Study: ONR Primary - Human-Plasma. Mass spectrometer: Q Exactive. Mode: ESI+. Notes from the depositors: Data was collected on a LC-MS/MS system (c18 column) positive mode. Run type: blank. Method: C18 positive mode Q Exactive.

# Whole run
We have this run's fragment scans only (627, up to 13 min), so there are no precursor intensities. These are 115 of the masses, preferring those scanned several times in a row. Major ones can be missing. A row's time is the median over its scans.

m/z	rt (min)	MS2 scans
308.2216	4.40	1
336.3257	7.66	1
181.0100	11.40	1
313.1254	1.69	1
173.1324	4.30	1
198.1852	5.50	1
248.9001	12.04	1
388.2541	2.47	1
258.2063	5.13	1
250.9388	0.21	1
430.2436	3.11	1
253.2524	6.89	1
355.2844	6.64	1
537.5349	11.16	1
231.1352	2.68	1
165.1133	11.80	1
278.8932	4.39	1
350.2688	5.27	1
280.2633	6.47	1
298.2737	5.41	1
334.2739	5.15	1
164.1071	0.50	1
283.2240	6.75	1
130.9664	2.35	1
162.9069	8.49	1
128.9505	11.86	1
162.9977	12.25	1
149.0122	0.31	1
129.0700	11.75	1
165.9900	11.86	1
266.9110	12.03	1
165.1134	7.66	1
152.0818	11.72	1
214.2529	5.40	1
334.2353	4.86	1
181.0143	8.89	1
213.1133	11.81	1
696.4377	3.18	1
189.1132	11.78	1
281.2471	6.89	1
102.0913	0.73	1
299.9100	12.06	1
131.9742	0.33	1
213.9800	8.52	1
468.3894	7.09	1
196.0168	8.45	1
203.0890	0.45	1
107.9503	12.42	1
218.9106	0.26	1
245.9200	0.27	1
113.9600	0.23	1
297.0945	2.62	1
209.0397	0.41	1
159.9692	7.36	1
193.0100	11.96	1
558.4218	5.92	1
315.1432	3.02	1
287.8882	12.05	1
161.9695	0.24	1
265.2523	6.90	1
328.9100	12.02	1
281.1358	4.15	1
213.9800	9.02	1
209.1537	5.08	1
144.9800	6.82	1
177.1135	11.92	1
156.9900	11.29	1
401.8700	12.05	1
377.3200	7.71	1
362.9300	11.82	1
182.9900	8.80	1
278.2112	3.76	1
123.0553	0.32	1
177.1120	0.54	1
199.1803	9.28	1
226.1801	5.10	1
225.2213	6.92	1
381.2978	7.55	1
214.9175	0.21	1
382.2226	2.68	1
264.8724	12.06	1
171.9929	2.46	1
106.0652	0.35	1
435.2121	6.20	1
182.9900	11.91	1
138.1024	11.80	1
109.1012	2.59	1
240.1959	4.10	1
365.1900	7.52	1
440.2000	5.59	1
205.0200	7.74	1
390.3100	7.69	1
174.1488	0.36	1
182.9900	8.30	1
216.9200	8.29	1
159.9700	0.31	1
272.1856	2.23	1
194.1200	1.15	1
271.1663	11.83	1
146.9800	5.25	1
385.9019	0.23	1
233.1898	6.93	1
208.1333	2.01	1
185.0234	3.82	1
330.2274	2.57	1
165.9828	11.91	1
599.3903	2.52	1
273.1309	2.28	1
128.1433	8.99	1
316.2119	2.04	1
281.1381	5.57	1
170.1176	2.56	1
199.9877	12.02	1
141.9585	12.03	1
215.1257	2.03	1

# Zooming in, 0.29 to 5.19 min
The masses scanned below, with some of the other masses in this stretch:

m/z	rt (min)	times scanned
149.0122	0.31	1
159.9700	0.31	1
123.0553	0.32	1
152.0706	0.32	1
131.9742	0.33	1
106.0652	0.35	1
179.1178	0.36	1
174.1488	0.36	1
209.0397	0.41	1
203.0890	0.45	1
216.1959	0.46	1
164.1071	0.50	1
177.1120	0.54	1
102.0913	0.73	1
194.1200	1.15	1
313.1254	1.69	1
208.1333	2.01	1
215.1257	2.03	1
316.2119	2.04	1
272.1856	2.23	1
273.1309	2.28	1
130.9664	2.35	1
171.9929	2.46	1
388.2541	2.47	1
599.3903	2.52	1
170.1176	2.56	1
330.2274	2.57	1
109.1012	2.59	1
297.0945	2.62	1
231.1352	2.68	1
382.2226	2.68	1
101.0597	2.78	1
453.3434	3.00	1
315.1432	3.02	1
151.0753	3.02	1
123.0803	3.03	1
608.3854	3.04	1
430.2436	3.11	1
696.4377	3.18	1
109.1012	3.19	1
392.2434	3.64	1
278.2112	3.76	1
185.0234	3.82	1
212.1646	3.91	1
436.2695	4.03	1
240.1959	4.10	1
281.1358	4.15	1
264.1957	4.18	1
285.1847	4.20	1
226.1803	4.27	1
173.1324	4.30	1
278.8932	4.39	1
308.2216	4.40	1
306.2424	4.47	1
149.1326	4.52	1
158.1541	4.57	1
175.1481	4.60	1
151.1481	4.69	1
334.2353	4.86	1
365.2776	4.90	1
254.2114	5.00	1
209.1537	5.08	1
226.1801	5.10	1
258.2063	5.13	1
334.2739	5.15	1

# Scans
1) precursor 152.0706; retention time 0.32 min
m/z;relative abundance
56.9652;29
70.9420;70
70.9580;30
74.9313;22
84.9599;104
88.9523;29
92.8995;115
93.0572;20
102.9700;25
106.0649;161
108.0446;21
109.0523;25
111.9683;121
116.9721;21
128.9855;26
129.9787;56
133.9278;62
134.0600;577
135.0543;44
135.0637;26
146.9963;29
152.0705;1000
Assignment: The ion is C8H10NO2+.
Candidates for C8H9NO2 [M+H]+, with the chance of each: N-Methylanthranilic Acid, CNc1ccccc1C(=O)O: 6% | 1-(5-amino-2-hydroxyphenyl)ethanone, CC(=O)c1cc(N)ccc1O: 5% | Acetaminophen, CC(=O)Nc1ccc(O)cc1: 4% | not listed: 85%
Peaks: 106.0649 = C7H8N+ | 134.0600 = C8H8NO+ | 152.0705 = precursor

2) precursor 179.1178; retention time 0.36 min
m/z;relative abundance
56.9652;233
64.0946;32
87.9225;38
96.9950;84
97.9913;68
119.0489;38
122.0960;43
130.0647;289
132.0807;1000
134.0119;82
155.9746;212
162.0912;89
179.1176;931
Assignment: The ion is C10H15N2O+.
Peaks: 122.0960 = C8H12N+ | 130.0647 = C9H8N+ | 132.0807 = C9H10N+ | 162.0912 = C10H12NO+ | 179.1176 = precursor

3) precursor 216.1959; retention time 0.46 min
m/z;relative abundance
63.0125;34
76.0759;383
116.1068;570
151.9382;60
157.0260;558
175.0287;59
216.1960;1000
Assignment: C12H26NO2+; most likely C12H25NO2 as [M+H]+. No structure assigned.
Candidates for C12H25NO2 [M+H]+, with the chance of each: 1-(2-hydroxypropyl)-2,2,6,6-tetramethylpiperidin-4-ol, CC(O)CN1C(C)(C)CC(O)CC1(C)C: 46% | 1-(2-methoxyethyl)-2,2,6,6-tetramethylpiperidin-4-ol, COCCN1C(C)(C)CC(O)CC1(C)C: 4% | 1-(3-hydroxypropyl)-2,2,6,6-tetramethylpiperidin-4-ol, CC1(C)CC(O)CC(C)(C)N1CCCO (in silico): 4% | 2,2,6,6-tetramethyl-1-propan-2-yloxypiperidin-4-ol, CC(C)ON1C(C)(C)CC(O)CC1(C)C: 3% | not listed: 43%
Peaks: 76.0759 = C3H10NO+ | 116.1068 = C6H14NO+ | 216.1960 = precursor

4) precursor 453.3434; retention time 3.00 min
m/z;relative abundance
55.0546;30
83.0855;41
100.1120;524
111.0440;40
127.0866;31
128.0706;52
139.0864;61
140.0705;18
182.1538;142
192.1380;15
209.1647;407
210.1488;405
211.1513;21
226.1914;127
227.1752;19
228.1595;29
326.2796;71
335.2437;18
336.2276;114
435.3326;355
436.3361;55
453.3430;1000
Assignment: The ion is C24H45N4O4+. Class: Lactams.
Peaks: 55.0546 = C4H7+ | 83.0855 = C6H11+ | 100.1120 = C6H14N+ | 111.0440 = C6H7O2+ | 127.0866 = C6H11N2O+ | 128.0706 = C6H10NO2+ | 139.0864 = C7H11N2O+ | 182.1538 = C11H20NO+ | 209.1647 = C12H21N2O+ | 210.1488 = C12H20NO2+ | 226.1914 = C12H24N3O+ | 228.1595 = C12H22NO3+ | 326.2796 = C18H36N3O2+ | 336.2276 = C18H30N3O3+ | 435.3326 = C24H43N4O3+ | 453.3430 = precursor

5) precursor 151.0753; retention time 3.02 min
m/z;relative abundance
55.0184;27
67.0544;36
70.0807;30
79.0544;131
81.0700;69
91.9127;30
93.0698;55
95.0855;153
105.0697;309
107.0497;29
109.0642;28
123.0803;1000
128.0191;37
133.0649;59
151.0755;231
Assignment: The ion is C9H11O2+.
Peaks: 79.0544 = C6H7+ | 81.0700 = C6H9+ | 93.0698 = C7H9+ | 95.0855 = C7H11+ | 105.0697 = C8H9+ | 123.0803 = C8H11O+ | 133.0649 = C9H9O+ | 151.0755 = precursor

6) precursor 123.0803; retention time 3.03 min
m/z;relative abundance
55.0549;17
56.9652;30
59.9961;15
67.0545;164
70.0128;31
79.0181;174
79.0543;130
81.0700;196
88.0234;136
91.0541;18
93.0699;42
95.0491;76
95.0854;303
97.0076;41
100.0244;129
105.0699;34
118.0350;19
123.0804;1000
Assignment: The ion is C8H11O+.
Peaks: 55.0549 = C4H7+ | 67.0545 = C5H7+ | 79.0181 = C5H3O+ | 79.0543 = C6H7+ | 81.0700 = C6H9+ | 91.0541 = C7H7+ | 93.0699 = C7H9+ | 95.0491 = C6H7O+ | 95.0854 = C7H11+ | 105.0699 = C8H9+ | 123.0804 = precursor

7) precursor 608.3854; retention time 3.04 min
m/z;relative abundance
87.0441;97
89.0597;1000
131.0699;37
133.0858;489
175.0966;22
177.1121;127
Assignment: [M+NH4]+ of C26H54O14: HO-PEG13-OH, OCCOCCOCCOCCOCCOCCOCCOCCOCCOCCOCCOCCOCCO. Class: Organooxygen compounds.
Candidates for C26H54O14 [M+NH4]+, with the chance of each: HO-PEG13-OH, OCCOCCOCCOCCOCCOCCOCCOCCOCCOCCOCCOCCOCCO: 97% | not listed: 3%
Peaks: 87.0441 = C4H7O2+ | 89.0597 = C4H9O2+ (piece *CCOCCO) | 133.0858 = C6H13O3+ (piece *CCOCCOCCO) | 177.1121 = C8H17O4+ (piece *CCOCCOCCOCCO)

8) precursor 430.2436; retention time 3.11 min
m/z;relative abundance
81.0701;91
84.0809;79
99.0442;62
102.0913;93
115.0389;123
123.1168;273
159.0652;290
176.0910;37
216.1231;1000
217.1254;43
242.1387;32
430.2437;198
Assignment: The ion is C21H36NO8+. Class: Carboxylic acids and derivatives.
Peaks: 81.0701 = C6H9+ | 84.0809 = C5H10N+ | 99.0442 = C5H7O2+ | 102.0913 = C5H12NO+ | 115.0389 = C5H7O3+ | 123.1168 = C9H15+ | 159.0652 = C7H11O4+ | 216.1231 = C10H18NO4+ | 430.2437 = precursor

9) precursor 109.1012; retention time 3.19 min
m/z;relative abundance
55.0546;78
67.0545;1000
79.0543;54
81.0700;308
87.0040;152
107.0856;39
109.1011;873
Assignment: The ion is C8H13+.
Peaks: 55.0546 = C4H7+ | 67.0545 = C5H7+ | 79.0543 = C6H7+ | 81.0700 = C6H9+ | 109.1011 = precursor

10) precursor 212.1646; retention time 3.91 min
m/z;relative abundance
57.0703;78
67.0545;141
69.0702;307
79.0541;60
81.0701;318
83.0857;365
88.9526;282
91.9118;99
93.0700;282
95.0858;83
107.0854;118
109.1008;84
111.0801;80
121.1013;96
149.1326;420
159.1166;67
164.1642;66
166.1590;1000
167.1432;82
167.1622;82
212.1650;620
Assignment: The ion is C12H22NO2+.
Peaks: 57.0703 = C4H9+ | 67.0545 = C5H7+ | 69.0702 = C5H9+ | 79.0541 = C6H7+ | 81.0701 = C6H9+ | 83.0857 = C6H11+ | 93.0700 = C7H9+ | 95.0858 = C7H11+ | 107.0854 = C8H11+ | 109.1008 = C8H13+ | 111.0801 = C7H11O+ | 121.1013 = C9H13+ | 149.1326 = C11H17+ | 159.1166 = C12H15+ | 166.1590 = C11H20N+ | 167.1432 = C11H19O+ | 212.1650 = precursor

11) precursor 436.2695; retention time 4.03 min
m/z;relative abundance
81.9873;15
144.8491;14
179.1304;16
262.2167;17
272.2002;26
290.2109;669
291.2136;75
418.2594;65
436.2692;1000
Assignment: C24H38NO6+; most likely C24H37NO6 as [M+H]+. No structure assigned.
Peaks: 290.2109 = C18H28NO2+ | 418.2594 = C24H36NO5+ | 436.2692 = precursor

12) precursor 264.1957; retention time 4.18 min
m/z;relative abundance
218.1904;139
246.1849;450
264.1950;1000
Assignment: C16H26NO2+; most likely C16H25NO2 as [M+H]+. No structure assigned.
Peaks: 218.1904 = C15H24N+ | 246.1849 = C16H24NO+ | 264.1950 = precursor

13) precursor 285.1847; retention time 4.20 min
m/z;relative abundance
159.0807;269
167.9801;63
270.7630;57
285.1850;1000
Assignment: The ion is C19H25O2+.
Candidates for C19H24O2 [M+H]+, with the chance of each: CC12CCC3c4ccc(O)cc4CCC3C1CCC21CO1: 14% | CC12CCC3c4ccc(O)cc4CCC3C13CC3CC2O: 6% | C=C1CC2C3CCc4cc(O)ccc4C3CCC2(C)C1O: 5% | C=C1C(O)CC2(C)CCC3c4ccc(O)cc4CCC3C12: 4% | not listed: 71%
Peaks: 159.0807 = C11H11O+ | 285.1850 = precursor

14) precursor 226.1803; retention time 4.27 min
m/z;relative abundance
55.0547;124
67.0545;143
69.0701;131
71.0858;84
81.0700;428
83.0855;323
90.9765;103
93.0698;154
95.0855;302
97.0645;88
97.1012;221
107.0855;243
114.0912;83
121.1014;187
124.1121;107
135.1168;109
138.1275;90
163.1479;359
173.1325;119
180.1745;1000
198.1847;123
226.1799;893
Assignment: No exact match. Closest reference: FA 13:1;O2 ([M+H-H2O]+ 227.1642), shifted by -0.9840 (+HN -O). (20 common, 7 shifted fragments) That gives C13H24NO2+. Most simply O replaced by NH (such as acid to amide), position undetermined. The scaffold is a hypothesis.
Peaks: 55.0547 = C4H7+ | 67.0545 = C5H7+ | 69.0701 = C5H9+ | 71.0858 = C5H11+ | 81.0700 = C6H9+ | 83.0855 = C6H11+ | 93.0698 = C7H9+ | 95.0855 = C7H11+ | 97.0645 = C6H9O+ | 97.1012 = C7H13+ | 107.0855 = C8H11+ | 114.0912 = C6H12NO+ | 121.1014 = C9H13+ | 124.1121 = C8H14N+ | 135.1168 = C10H15+ | 138.1275 = C9H16N+ | 163.1479 = C12H19+ | 180.1745 = C12H22N+ | 226.1799 = precursor

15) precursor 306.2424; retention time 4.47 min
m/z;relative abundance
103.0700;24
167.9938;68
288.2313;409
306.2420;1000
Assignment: The ion is C19H32NO2+.
Peaks: 288.2313 = C19H30NO+ | 306.2420 = precursor

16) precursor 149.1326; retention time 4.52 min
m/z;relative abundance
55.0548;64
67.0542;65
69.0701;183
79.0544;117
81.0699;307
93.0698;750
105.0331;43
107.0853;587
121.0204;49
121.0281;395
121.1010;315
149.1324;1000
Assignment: The ion is C11H17+.
Peaks: 55.0548 = C4H7+ | 67.0542 = C5H7+ | 69.0701 = C5H9+ | 79.0544 = C6H7+ | 81.0699 = C6H9+ | 93.0698 = C7H9+ | 107.0853 = C8H11+ | 121.1010 = C9H13+ | 149.1324 = precursor

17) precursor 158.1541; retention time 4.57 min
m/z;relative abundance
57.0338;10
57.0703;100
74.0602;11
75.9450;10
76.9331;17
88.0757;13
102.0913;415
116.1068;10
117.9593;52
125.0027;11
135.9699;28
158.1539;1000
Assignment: C9H20NO+; most likely C9H19NO as [M+H]+. No structure assigned.
Peaks: 57.0703 = C4H9+ | 102.0913 = C5H12NO+ | 158.1539 = precursor

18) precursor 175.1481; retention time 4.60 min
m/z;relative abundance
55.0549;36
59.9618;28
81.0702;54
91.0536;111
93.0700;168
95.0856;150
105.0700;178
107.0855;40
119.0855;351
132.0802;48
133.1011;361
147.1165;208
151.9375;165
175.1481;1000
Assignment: The ion is C13H19+.
Peaks: 55.0549 = C4H7+ | 81.0702 = C6H9+ | 91.0536 = C7H7+ | 93.0700 = C7H9+ | 95.0856 = C7H11+ | 105.0700 = C8H9+ | 107.0855 = C8H11+ | 119.0855 = C9H11+ | 133.1011 = C10H13+ | 147.1165 = C11H15+ | 175.1481 = precursor

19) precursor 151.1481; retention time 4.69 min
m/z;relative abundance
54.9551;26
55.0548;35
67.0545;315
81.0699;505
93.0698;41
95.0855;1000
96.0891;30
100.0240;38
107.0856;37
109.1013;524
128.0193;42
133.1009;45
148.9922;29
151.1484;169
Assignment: The ion is C11H19+.
Peaks: 67.0545 = C5H7+ | 81.0699 = C6H9+ | 93.0698 = C7H9+ | 95.0855 = C7H11+ | 109.1013 = C8H13+ | 151.1484 = precursor

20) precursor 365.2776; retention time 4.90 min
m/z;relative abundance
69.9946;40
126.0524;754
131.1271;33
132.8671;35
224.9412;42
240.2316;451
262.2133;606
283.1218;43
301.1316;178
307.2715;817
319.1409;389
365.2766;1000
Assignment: Lauramidopropyl betaine, CCCCCCCCCCCC(=O)NCCC[N+](C)(C)CC(=O)[O-] or a close isomer (C19H38N2O3, [M+Na]+). Class: Carboxylic acids and derivatives.
Peaks: 126.0524 = C4H9NNaO2+ | 240.2316 = C15H30NO+ | 262.2133 = C15H29NNaO+ | 307.2715 = C17H36N2NaO+ | 365.2766 = precursor

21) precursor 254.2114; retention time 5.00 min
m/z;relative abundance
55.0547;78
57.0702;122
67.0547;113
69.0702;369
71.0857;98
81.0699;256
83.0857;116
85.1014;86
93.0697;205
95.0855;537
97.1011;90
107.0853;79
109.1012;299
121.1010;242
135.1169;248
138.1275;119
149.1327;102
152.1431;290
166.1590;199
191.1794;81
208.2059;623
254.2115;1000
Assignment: The ion is C15H28NO2+.
Peaks: 55.0547 = C4H7+ | 57.0702 = C4H9+ | 67.0547 = C5H7+ | 69.0702 = C5H9+ | 71.0857 = C5H11+ | 81.0699 = C6H9+ | 83.0857 = C6H11+ | 85.1014 = C6H13+ | 93.0697 = C7H9+ | 95.0855 = C7H11+ | 97.1011 = C7H13+ | 107.0853 = C8H11+ | 109.1012 = C8H13+ | 121.1010 = C9H13+ | 135.1169 = C10H15+ | 138.1275 = C9H16N+ | 149.1327 = C11H17+ | 152.1431 = C10H18N+ | 166.1590 = C11H20N+ | 191.1794 = C14H23+ | 208.2059 = C14H26N+ | 254.2115 = precursor

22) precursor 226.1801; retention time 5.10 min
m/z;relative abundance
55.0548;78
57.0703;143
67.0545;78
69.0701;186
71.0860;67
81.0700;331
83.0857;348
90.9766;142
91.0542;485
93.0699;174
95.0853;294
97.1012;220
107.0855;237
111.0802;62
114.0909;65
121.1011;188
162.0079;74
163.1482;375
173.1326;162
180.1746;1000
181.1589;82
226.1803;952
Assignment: The ion is C13H24NO2+.
Peaks: 55.0548 = C4H7+ | 57.0703 = C4H9+ | 67.0545 = C5H7+ | 69.0701 = C5H9+ | 71.0860 = C5H11+ | 81.0700 = C6H9+ | 83.0857 = C6H11+ | 91.0542 = C7H7+ | 93.0699 = C7H9+ | 95.0853 = C7H11+ | 97.1012 = C7H13+ | 107.0855 = C8H11+ | 111.0802 = C7H11O+ | 114.0909 = C6H12NO+ | 121.1011 = C9H13+ | 163.1482 = C12H19+ | 173.1326 = C13H17+ | 180.1746 = C12H22N+ | 181.1589 = C12H21O+ | 226.1803 = precursor

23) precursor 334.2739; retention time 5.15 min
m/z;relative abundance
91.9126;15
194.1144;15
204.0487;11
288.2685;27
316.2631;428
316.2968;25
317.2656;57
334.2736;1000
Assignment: The ion is C21H36NO2+.
Peaks: 288.2685 = C20H34N+ | 316.2631 = C21H34NO+ | 334.2736 = precursor

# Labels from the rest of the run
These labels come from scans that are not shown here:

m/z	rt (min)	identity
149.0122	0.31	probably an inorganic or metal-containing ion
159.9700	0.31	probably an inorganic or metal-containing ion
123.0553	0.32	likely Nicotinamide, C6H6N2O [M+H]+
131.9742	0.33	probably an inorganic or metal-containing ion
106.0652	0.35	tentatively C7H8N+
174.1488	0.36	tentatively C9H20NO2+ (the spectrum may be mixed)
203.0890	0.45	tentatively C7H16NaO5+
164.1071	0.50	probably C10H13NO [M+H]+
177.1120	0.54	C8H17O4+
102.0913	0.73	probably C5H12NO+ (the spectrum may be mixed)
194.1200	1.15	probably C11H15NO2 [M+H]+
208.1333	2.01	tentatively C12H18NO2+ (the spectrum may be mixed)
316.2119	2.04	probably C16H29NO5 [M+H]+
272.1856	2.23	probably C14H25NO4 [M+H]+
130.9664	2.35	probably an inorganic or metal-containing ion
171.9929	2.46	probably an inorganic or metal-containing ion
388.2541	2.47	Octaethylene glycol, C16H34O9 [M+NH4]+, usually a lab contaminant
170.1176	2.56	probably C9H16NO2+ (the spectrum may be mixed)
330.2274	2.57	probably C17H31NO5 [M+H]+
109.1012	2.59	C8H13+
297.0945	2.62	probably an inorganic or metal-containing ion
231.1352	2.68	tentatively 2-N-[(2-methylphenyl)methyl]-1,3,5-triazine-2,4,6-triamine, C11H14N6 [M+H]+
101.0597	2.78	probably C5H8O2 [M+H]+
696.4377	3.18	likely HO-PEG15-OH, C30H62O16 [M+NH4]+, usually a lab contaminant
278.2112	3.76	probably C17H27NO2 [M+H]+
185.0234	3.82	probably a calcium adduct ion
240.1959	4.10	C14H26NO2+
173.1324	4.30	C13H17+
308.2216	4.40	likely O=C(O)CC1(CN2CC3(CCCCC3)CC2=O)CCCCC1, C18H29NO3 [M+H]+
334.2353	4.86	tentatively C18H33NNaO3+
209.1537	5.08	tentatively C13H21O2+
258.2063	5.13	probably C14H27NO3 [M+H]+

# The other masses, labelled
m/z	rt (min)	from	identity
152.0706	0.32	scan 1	C8H10NO2+
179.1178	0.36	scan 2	C10H15N2O+
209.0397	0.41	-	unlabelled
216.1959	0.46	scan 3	probably C12H25NO2 [M+H]+
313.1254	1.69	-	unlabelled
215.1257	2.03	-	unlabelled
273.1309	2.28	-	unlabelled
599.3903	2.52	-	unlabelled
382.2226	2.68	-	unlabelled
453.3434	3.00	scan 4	C24H45N4O4+
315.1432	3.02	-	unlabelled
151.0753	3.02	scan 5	C9H11O2+
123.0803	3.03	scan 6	C8H11O+
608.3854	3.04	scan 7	HO-PEG13-OH, C26H54O14 [M+NH4]+, usually a lab contaminant
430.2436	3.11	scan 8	C21H36NO8+
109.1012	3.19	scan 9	C8H13+
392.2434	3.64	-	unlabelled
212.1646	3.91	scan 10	C12H22NO2+
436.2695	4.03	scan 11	probably C24H37NO6 [M+H]+
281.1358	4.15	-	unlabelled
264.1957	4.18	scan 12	probably C16H25NO2 [M+H]+
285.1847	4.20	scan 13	C19H25O2+
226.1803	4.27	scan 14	C13H24NO2+
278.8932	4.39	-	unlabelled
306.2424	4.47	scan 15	C19H32NO2+
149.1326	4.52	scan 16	C11H17+
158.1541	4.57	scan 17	probably C9H19NO [M+H]+
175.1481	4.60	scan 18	C13H19+
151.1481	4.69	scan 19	C11H19+
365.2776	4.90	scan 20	Lauramidopropyl betaine or an isomer, C19H38N2O3 [M+Na]+, usually a lab contaminant
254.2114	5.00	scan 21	C15H28NO2+
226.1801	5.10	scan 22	C13H24NO2+
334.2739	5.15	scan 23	C21H36NO2+